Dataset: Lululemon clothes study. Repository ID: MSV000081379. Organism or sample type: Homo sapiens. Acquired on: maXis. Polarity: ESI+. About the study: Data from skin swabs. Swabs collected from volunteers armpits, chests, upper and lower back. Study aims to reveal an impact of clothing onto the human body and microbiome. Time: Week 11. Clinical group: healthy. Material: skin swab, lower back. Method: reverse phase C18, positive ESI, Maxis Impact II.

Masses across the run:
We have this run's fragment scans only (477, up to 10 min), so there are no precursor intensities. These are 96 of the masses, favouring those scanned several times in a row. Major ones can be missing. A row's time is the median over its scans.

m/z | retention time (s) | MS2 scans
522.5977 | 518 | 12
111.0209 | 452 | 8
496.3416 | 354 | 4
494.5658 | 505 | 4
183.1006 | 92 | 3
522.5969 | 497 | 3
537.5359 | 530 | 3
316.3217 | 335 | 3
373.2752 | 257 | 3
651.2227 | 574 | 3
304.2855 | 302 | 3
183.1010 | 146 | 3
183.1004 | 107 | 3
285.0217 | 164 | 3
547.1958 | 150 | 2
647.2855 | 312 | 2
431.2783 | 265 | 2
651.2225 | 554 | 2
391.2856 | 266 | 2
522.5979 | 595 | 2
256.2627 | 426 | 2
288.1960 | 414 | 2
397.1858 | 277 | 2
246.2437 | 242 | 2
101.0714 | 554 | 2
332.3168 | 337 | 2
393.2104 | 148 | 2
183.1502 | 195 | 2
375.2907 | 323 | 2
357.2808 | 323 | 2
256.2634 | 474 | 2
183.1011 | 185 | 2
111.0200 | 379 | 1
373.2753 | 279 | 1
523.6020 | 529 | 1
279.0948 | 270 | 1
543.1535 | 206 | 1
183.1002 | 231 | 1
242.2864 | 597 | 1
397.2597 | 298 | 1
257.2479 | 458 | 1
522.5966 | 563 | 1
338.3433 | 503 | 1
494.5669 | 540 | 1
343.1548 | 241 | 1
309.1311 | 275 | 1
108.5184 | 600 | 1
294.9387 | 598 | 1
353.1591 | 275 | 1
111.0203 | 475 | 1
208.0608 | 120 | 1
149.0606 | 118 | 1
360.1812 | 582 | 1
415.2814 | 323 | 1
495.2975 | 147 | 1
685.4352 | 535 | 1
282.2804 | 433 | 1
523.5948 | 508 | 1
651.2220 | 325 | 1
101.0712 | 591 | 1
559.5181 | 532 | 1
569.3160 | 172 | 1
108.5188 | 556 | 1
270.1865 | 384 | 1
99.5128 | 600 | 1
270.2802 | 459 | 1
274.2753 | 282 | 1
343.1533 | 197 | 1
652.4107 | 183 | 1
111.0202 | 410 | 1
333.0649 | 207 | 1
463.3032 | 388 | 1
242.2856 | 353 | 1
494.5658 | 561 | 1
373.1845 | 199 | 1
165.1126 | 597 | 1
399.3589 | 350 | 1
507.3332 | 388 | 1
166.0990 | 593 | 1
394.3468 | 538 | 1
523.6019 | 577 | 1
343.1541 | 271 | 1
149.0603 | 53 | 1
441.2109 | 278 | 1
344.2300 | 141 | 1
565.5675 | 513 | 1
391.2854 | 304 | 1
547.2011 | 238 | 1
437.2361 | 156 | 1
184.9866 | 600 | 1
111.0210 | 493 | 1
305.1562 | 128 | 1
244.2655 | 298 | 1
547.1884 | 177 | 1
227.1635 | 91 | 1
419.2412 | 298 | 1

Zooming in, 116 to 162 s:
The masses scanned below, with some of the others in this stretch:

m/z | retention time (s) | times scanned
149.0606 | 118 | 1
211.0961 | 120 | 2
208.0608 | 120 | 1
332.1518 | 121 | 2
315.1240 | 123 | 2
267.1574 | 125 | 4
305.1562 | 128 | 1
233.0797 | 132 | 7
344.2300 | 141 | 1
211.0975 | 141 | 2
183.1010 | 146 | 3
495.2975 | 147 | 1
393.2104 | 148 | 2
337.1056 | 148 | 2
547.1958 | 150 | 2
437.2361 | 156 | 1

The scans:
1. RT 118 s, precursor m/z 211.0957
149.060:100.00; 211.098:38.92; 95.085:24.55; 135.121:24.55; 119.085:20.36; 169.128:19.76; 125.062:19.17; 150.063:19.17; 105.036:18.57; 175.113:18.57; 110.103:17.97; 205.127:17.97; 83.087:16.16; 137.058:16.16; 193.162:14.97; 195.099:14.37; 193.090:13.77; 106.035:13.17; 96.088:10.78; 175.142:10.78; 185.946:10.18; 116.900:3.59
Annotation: Composition C11H15O4+; not identified further. A better scan would help confirm this.

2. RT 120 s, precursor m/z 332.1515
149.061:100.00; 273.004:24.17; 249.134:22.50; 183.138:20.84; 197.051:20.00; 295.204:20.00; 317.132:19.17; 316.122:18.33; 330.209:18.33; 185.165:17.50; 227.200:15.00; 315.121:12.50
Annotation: Composition C18H22NO5+; not identified further. A better scan would help confirm this.

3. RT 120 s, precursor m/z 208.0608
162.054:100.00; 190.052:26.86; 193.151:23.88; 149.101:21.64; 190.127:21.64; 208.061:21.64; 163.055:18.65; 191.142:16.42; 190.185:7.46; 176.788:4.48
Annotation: Composition C10H10NO4+; not identified further. A better scan would help confirm this. (p = 0.95).
Annotated peaks:
162.054 C9H8NO2+ (CH2O2 lost)
190.052 C10H8NO3+ (H2O lost)
208.061 precursor

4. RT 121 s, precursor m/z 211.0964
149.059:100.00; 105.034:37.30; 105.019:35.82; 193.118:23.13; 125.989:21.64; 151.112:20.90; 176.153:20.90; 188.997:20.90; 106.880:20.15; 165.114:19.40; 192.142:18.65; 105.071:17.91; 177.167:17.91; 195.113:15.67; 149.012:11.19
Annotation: [M+H]+ of C11H14O4; best candidate, uncertain: 2-(2-Hydroxyethoxy)ethyl benzoate, O=C(OCCOCCO)c1ccccc1. (p = 0.58).
Annotated peaks:
105.019 C3H5O4+
105.034 C7H5O+
105.071 C8H9+
149.059 C9H9O2+ (C2H6O2 lost)
Candidates for C11H14O4 [M+H]+, with the chance of each:
2-(2-Hydroxyethoxy)ethyl benzoate, O=C(OCCOCCO)c1ccccc1, p=0.58
none of these, p=0.42

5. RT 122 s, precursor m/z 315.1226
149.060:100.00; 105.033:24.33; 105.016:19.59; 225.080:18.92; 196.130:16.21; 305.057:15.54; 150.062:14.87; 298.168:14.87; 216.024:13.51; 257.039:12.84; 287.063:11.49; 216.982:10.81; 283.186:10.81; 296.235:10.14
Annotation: Likely Diethylene glycol dibenzoate, O=C(OCCOCCOC(=O)c1ccccc1)c1ccccc1 (C18H18O5, [M+H]+).

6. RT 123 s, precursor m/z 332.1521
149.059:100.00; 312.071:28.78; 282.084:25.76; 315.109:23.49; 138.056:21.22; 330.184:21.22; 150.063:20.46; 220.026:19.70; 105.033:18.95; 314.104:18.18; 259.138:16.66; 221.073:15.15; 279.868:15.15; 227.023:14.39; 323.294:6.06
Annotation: Composition C18H22NO5+; not identified further. A better scan would help confirm this.

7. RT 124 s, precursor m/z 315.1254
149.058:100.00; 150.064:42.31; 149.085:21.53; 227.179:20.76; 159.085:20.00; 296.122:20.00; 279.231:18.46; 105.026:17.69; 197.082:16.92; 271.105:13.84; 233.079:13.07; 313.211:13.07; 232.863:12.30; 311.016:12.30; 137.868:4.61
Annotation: Tentative composition C18H19O5+. A better scan would help confirm this. Some main peaks are unassigned, so the spectrum may be mixed.

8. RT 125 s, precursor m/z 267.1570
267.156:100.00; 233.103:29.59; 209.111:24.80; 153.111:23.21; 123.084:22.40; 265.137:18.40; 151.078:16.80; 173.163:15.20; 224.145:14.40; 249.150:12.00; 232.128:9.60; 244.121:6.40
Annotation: Tentative composition C15H23O4+. The call may need more than this one scan.

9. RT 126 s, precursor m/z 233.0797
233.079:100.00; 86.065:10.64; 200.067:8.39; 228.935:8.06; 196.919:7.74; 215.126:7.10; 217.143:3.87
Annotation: Tentative composition C11H14NaO4+. This ion alone may not settle the call.

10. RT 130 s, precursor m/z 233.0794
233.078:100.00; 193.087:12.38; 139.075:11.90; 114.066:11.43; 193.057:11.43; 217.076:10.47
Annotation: Tentative composition C11H14NaO4+. This ion alone may not settle the call. (p = 0.78).
Annotated peaks:
139.075 C8H11O2+ (C3H3NaO2 lost)
193.087 C11H13O3+ (HNaO lost)
233.078 precursor

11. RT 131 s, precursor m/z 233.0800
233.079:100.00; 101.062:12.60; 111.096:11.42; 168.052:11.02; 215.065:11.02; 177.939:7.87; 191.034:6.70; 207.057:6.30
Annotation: Tentative composition C11H14NaO4+. This ion alone may not settle the call.

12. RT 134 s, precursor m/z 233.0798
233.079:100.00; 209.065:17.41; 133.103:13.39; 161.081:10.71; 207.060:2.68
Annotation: Tentative composition C11H14NaO4+. This ion alone may not settle the call. (p = 0.74).
Annotated peaks:
161.081 C7H13O4+ (C4HNa lost)
233.079 precursor

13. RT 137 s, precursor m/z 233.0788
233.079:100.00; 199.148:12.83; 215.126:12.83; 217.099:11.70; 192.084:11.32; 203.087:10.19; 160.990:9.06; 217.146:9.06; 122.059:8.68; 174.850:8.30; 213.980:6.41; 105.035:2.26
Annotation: Tentative composition C11H14NaO4+. This ion alone may not settle the call.

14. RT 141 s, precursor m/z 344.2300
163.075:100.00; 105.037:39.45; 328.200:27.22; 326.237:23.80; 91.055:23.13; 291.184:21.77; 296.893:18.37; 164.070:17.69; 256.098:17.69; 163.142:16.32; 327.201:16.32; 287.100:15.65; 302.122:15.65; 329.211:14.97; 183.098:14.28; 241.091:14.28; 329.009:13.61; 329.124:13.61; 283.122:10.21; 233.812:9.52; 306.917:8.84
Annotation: Tentative composition C14H34NO8+. A better scan would help confirm this. Some main peaks are unassigned, so the spectrum may be mixed.

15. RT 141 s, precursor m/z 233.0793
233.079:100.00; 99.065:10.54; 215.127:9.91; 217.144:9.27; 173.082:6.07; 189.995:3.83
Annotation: Tentative composition C11H14NaO4+. This ion alone may not settle the call.

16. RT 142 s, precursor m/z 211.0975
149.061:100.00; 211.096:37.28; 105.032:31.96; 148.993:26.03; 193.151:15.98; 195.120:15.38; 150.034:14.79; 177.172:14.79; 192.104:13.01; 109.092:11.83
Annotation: [M+H]+ of C11H14O4; best candidate, uncertain: 2-(2-Hydroxyethoxy)ethyl benzoate, O=C(OCCOCCO)c1ccccc1. (p = 0.62).
Annotated peaks:
105.032 C7H5O+
149.061 C9H9O2+ (C2H6O2 lost)
211.096 precursor
Candidates for C11H14O4 [M+H]+, with the chance of each:
2-(2-Hydroxyethoxy)ethyl benzoate, O=C(OCCOCCO)c1ccccc1, p=0.62
none of these, p=0.38

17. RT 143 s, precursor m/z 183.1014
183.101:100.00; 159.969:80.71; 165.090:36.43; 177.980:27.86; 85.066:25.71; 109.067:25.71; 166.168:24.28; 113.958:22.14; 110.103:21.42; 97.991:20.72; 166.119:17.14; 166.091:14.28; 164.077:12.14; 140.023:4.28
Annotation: Tentative composition C10H15O3+. A better scan would help confirm this. Some main peaks are unassigned, so the spectrum may be mixed.

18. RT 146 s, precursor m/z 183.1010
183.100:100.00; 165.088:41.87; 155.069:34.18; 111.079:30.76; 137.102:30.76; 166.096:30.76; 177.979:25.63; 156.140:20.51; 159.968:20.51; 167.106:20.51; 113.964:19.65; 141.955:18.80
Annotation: Tentative composition C10H15O3+. A better scan would help confirm this.

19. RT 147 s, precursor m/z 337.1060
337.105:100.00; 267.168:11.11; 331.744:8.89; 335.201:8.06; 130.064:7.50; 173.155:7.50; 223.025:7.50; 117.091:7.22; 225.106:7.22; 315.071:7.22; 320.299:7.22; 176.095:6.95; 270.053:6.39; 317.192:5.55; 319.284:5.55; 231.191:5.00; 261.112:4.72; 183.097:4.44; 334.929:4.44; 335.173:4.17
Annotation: Tentative composition C18H18NaO5+. This ion alone may not settle the call.

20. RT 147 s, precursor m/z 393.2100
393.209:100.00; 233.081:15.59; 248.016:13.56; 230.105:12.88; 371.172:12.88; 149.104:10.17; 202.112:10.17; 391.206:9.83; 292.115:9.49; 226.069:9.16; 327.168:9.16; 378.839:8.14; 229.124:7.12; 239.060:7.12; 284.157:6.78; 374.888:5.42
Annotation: Composition C16H34NaO9+; not identified further. This ion alone may not settle the call.

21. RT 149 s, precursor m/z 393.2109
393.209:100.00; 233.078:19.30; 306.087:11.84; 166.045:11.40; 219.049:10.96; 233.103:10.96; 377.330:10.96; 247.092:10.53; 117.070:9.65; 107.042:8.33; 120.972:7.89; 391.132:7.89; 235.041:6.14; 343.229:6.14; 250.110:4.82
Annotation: Composition C16H34NaO9+; not identified further. This ion alone may not settle the call.

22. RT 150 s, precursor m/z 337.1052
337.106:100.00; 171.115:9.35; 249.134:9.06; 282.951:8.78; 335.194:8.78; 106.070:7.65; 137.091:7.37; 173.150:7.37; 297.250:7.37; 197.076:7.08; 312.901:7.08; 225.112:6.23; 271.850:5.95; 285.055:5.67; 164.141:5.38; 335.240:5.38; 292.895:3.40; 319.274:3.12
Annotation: Tentative composition C18H18NaO5+. This ion alone may not settle the call.

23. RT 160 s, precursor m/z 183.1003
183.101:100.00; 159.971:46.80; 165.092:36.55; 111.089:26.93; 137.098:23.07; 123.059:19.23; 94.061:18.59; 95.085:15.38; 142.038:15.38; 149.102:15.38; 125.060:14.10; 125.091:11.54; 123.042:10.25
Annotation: Composition C10H15O3+; not identified further. A better scan would help confirm this.

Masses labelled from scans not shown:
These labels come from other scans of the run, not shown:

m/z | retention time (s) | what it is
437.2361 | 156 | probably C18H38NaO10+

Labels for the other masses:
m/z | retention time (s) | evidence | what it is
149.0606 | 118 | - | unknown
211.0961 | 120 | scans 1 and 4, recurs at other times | tentatively 2-(2-Hydroxyethoxy)ethyl benzoate, C11H14O4 [M+H]+, usually a lab contaminant (perhaps background, or a peak's tail)
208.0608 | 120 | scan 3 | probably C10H10NO4+
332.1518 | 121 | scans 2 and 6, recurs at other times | probably C18H22NO5+ (perhaps background, or a peak's tail)
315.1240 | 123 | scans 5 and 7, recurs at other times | likely Diethylene glycol dibenzoate, C18H18O5 [M+H]+, usually a lab contaminant (perhaps background, or a peak's tail)
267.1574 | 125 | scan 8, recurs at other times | tentatively C15H23O4+ (perhaps background, or a peak's tail)
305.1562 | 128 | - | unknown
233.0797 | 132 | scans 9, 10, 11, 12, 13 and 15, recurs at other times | tentatively C11H14NaO4+ (perhaps background, or a peak's tail)
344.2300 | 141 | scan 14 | tentatively C14H34NO8+ (the spectrum may be mixed)
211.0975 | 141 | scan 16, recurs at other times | tentatively 2-(2-Hydroxyethoxy)ethyl benzoate, C11H14O4 [M+H]+, usually a lab contaminant (perhaps background, or a peak's tail)
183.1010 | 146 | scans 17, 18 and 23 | tentatively C10H15O3+ (the spectrum may be mixed)
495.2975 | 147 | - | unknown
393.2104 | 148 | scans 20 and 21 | probably C16H34NaO9+
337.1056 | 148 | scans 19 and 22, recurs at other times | tentatively C18H18NaO5+ (perhaps background, or a peak's tail)
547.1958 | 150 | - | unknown